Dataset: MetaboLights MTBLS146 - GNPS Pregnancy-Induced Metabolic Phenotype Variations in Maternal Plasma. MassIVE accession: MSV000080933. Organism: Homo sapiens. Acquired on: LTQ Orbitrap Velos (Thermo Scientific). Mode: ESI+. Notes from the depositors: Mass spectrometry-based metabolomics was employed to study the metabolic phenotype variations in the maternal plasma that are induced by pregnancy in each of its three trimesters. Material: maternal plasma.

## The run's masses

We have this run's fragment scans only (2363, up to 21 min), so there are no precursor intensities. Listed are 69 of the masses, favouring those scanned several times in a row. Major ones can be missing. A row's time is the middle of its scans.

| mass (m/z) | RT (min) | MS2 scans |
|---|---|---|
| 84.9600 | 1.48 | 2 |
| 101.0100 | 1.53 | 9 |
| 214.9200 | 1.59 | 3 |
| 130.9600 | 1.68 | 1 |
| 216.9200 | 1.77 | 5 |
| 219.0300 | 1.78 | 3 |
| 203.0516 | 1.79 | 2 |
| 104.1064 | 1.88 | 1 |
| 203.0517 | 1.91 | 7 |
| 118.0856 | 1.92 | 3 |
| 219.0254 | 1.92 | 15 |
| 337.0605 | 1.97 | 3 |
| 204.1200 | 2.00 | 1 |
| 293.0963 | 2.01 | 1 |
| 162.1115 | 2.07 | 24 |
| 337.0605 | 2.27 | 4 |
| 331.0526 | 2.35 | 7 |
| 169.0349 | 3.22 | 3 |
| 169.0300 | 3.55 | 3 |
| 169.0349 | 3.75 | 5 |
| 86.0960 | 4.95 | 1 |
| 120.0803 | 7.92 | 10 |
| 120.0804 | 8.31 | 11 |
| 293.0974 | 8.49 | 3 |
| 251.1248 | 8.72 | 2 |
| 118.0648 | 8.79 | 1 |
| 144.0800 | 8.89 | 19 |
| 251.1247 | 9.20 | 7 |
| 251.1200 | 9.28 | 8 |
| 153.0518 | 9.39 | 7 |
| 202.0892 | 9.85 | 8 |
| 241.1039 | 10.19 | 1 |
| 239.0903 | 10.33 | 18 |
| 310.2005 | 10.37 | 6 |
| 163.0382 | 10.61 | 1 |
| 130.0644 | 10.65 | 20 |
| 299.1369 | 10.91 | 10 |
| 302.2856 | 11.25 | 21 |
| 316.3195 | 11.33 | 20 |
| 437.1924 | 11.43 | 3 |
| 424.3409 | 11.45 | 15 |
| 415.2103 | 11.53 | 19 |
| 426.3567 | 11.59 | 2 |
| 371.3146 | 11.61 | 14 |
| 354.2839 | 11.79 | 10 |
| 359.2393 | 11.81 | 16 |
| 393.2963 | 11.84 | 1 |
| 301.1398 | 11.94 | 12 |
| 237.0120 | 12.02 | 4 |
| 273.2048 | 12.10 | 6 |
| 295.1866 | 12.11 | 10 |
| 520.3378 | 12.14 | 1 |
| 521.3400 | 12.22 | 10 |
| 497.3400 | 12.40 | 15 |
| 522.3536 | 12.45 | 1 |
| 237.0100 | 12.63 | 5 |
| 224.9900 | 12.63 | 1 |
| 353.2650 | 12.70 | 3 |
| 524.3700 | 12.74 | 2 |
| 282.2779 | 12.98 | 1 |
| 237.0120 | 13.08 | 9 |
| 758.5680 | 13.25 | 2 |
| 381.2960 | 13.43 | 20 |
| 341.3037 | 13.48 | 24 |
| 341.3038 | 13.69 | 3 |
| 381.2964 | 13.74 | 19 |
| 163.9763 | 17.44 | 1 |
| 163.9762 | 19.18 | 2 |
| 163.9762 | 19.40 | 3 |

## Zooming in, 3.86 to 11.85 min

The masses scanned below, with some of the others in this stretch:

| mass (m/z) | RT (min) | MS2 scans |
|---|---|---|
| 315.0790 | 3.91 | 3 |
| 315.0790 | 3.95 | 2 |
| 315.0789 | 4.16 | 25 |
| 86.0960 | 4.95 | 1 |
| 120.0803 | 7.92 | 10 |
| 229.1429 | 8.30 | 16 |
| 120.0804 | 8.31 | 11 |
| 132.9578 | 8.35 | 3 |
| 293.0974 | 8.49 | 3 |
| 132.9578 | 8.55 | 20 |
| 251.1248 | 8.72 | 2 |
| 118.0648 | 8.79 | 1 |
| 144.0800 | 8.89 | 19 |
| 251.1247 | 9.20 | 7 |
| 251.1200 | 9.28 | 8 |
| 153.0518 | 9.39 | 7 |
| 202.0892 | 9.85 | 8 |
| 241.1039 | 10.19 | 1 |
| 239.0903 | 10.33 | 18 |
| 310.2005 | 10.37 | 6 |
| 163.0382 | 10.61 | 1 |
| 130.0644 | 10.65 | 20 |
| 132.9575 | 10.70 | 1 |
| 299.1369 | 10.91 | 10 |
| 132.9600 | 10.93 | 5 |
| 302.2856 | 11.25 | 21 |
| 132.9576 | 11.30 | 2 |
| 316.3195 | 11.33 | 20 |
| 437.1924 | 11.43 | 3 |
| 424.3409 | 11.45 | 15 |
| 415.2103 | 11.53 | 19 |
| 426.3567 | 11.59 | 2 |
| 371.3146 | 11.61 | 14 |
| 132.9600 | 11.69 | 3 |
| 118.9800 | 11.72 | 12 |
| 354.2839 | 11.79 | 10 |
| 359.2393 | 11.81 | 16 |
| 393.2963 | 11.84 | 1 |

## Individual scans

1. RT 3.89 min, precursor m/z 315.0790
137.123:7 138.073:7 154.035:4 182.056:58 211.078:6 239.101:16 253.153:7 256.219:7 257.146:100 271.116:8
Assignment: The ion is C10H16N2NaO8+. This scan alone may not settle the call. Some main peaks are unassigned, so the spectrum may be mixed.

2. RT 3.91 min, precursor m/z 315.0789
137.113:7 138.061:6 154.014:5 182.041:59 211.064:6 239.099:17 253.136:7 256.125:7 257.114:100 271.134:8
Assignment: Tentative composition C10H16N2NaO8+. This scan alone may not settle the call. Some main peaks are unassigned, so the spectrum may be mixed.

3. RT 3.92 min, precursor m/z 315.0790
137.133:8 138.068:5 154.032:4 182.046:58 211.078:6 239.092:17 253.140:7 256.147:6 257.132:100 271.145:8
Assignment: The ion is C10H16N2NaO8+. This scan alone may not settle the call. Some main peaks are unassigned, so the spectrum may be mixed.

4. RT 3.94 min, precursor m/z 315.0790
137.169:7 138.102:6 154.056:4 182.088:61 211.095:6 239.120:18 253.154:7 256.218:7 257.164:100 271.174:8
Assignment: Tentative composition C10H16N2NaO8+. This scan alone may not settle the call. Some main peaks are unassigned, so the spectrum may be mixed.

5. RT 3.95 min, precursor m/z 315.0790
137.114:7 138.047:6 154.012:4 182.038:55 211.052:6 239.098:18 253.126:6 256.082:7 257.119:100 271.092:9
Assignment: Tentative composition C10H16N2NaO8+. This scan alone may not settle the call. Some main peaks are unassigned, so the spectrum may be mixed.

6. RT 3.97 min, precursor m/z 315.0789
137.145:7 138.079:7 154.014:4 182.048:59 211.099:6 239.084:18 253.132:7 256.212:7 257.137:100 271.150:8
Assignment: The ion is C10H16N2NaO8+. This scan alone may not settle the call. Some main peaks are unassigned, so the spectrum may be mixed.

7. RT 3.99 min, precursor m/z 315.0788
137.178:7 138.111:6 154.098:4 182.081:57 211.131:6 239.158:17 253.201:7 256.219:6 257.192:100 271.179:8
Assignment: Tentative composition C10H16N2NaO8+. This scan alone may not settle the call. Some main peaks are unassigned, so the spectrum may be mixed.

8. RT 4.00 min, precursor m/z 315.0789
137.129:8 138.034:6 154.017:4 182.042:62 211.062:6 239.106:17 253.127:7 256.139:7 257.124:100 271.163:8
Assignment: Tentative composition C10H16N2NaO8+. Some main peaks are unassigned, so the spectrum may be mixed.

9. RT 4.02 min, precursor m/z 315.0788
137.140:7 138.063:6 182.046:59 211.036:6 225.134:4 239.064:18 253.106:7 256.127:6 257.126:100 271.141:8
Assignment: Tentative composition C10H16N2NaO8+. This scan alone may not settle the call. Some main peaks are unassigned, so the spectrum may be mixed.

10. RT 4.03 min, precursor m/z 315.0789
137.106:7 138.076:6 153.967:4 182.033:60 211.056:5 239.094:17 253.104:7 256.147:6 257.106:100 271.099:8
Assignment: Tentative composition C10H16N2NaO8+. This scan alone may not settle the call. Some main peaks are unassigned, so the spectrum may be mixed.

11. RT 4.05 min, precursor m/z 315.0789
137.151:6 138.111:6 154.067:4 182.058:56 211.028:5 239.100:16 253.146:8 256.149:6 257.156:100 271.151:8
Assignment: Tentative composition C10H16N2NaO8+. This scan alone may not settle the call. Some main peaks are unassigned, so the spectrum may be mixed.

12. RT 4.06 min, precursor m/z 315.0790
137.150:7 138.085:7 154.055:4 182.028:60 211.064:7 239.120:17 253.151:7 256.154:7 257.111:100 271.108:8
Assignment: Tentative composition C10H16N2NaO8+. This scan alone may not settle the call. Some main peaks are unassigned, so the spectrum may be mixed.

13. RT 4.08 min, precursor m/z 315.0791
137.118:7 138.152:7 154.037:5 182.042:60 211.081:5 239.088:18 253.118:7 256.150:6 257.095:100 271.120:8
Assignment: Tentative composition C10H16N2NaO8+. This scan alone may not settle the call. Some main peaks are unassigned, so the spectrum may be mixed.

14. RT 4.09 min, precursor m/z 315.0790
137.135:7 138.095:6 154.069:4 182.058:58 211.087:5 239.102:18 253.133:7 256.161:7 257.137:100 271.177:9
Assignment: Tentative composition C10H16N2NaO8+. This scan alone may not settle the call. Some main peaks are unassigned, so the spectrum may be mixed.

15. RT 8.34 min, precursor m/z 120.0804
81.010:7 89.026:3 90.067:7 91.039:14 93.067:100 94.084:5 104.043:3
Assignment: Tentative composition C8H10N+. This scan alone may not settle the call. Some main peaks are unassigned, so the spectrum may be mixed.

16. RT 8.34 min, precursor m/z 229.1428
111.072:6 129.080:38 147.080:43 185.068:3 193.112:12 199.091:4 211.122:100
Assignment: Tentative composition C12H21O4+. This scan alone may not settle the call. Some main peaks are unassigned, so the spectrum may be mixed.

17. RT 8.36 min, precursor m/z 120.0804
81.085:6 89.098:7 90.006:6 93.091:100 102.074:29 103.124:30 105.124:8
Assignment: Tentative composition C8H10N+. This scan alone may not settle the call. Some main peaks are unassigned, so the spectrum may be mixed.

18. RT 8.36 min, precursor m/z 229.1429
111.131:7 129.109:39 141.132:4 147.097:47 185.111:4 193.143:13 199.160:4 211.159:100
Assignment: Tentative composition C12H21O4+. This scan alone may not settle the call. Some main peaks are unassigned, so the spectrum may be mixed.

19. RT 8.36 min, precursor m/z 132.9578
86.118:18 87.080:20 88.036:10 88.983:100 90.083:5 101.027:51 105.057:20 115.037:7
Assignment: Reads as inorganic or metal-containing ion. This scan alone may not settle the call. Estimated probability 0.68.

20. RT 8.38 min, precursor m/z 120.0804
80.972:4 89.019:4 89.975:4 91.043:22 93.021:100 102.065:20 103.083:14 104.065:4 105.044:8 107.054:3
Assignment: Tentative composition C8H10N+. This scan alone may not settle the call. Some main peaks are unassigned, so the spectrum may be mixed.

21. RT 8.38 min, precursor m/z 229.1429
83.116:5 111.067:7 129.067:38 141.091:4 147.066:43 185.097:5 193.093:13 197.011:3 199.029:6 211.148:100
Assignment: The ion is C12H21O4+. This scan alone may not settle the call. Some main peaks are unassigned, so the spectrum may be mixed.

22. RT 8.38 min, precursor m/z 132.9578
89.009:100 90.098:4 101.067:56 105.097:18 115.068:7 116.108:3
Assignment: Reads as inorganic or metal-containing ion. This scan alone may not settle the call. Estimated probability 0.71.

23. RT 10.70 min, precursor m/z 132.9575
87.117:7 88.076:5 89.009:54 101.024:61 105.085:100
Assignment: Reads as inorganic or metal-containing ion. This scan alone may not settle the call. Estimated probability 0.62.

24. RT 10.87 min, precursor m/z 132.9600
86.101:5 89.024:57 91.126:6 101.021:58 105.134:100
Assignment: Reads as inorganic or metal-containing ion. This scan alone may not settle the call. Estimated probability 0.78.

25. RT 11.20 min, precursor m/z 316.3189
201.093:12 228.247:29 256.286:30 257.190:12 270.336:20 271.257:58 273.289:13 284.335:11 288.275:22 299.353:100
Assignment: Tentative composition C19H42NO2+. This scan alone may not settle the call. Some main peaks are unassigned, so the spectrum may be mixed.

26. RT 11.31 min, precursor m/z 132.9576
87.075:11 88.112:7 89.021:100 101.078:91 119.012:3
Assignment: Reads as inorganic or metal-containing ion. This scan alone may not settle the call. Estimated probability 0.73.

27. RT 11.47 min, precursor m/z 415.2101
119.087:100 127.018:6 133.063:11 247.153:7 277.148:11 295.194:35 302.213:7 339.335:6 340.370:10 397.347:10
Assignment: Tentative composition C24H31O6+. This scan alone may not settle the call. Estimated probability 0.80.

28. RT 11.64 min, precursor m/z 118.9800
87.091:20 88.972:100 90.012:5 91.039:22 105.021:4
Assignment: Reads as inorganic or metal-containing ion. This scan alone may not settle the call. Estimated probability 0.78.

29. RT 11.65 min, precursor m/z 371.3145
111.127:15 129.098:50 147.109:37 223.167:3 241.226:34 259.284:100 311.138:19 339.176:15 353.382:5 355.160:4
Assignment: Tentative composition C22H43O4+. This scan alone may not settle the call. Some main peaks are unassigned, so the spectrum may be mixed.

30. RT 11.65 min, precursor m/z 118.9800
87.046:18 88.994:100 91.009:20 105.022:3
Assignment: Reads as inorganic or metal-containing ion. This scan alone may not settle the call. Estimated probability 0.78.

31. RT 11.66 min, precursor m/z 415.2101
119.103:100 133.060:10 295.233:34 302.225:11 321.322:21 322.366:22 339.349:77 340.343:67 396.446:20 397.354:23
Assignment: Tentative composition C24H31O6+. This scan alone may not settle the call. Some main peaks are unassigned, so the spectrum may be mixed.

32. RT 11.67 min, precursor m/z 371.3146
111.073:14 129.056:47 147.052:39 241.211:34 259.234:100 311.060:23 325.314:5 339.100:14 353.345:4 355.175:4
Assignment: Tentative composition C22H43O4+. This scan alone may not settle the call. Some main peaks are unassigned, so the spectrum may be mixed.

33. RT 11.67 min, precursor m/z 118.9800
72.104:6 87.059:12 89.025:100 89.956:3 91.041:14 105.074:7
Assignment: Reads as inorganic or metal-containing ion. This scan alone may not settle the call. Estimated probability 0.78.

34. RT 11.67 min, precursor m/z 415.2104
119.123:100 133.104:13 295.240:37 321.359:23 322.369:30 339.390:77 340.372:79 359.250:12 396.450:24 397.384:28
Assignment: Tentative composition C24H31O6+. This scan alone may not settle the call. Some main peaks are unassigned, so the spectrum may be mixed.

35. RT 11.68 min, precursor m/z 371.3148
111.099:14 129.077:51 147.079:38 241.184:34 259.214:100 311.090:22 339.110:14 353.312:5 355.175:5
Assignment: Tentative composition C22H43O4+. This scan alone may not settle the call. Some main peaks are unassigned, so the spectrum may be mixed.

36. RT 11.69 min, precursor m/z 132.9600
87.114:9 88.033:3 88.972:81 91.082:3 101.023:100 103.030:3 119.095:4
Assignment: Reads as inorganic or metal-containing ion. This scan alone may not settle the call. Estimated probability 0.78.

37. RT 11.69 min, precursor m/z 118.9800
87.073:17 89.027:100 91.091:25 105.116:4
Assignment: Reads as inorganic or metal-containing ion. This scan alone may not settle the call. Estimated probability 0.78.

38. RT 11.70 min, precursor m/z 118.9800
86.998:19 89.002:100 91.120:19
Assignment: Reads as inorganic or metal-containing ion. This scan alone may not settle the call. Estimated probability 0.78.

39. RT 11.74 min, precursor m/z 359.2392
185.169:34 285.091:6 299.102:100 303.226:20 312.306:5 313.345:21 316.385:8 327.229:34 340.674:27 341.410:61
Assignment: Reads as siloxane background ion. This scan alone may not settle the call. Estimated probability 0.93.

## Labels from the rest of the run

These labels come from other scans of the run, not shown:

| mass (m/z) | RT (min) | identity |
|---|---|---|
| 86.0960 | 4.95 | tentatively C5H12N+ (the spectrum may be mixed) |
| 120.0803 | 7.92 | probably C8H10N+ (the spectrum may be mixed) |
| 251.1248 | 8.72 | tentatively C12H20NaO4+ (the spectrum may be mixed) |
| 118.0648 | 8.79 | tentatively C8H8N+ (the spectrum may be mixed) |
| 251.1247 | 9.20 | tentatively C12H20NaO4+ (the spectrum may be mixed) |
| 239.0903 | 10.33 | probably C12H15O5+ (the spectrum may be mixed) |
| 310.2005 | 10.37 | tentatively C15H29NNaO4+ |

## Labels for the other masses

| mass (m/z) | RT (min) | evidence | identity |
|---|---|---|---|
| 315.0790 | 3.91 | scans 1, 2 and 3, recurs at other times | probably C10H16N2NaO8+ (the spectrum may be mixed) (perhaps background, or a peak's tail) |
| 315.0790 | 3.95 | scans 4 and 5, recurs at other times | tentatively C10H16N2NaO8+ (the spectrum may be mixed) (perhaps background, or a peak's tail) |
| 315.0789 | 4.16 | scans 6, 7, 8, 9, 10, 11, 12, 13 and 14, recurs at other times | probably C10H16N2NaO8+ (the spectrum may be mixed) (perhaps background, or a peak's tail) |
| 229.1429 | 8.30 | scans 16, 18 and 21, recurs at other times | tentatively C12H21O4+ (the spectrum may be mixed) (perhaps background, or a peak's tail) |
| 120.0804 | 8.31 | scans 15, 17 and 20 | tentatively C8H10N+ (the spectrum may be mixed) |
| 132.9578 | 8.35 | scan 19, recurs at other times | probably an inorganic or metal-containing ion (perhaps background, or a peak's tail) |
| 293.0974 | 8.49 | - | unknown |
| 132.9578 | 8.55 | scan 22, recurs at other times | probably an inorganic or metal-containing ion (perhaps background, or a peak's tail) |
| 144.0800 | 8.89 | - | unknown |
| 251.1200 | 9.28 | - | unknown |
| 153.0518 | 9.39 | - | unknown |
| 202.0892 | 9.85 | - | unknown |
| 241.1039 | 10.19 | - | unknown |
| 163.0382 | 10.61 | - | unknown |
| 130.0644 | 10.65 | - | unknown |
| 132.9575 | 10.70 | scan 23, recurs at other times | probably an inorganic or metal-containing ion (perhaps background, or a peak's tail) |
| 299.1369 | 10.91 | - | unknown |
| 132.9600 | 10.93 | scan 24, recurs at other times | probably an inorganic or metal-containing ion (perhaps background, or a peak's tail) |
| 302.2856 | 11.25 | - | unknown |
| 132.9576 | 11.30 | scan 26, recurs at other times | probably an inorganic or metal-containing ion (perhaps background, or a peak's tail) |
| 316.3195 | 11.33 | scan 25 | tentatively C19H42NO2+ (the spectrum may be mixed) |
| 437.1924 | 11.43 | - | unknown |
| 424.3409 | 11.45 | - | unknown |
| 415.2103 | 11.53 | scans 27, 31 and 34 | tentatively C24H31O6+ |
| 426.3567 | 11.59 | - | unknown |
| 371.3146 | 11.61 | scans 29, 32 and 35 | tentatively C22H43O4+ (the spectrum may be mixed) |
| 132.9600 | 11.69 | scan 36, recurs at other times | probably an inorganic or metal-containing ion (perhaps background, or a peak's tail) |
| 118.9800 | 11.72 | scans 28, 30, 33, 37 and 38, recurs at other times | probably an inorganic or metal-containing ion (perhaps background, or a peak's tail) |
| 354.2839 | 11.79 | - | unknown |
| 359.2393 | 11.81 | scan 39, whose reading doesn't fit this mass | unknown |
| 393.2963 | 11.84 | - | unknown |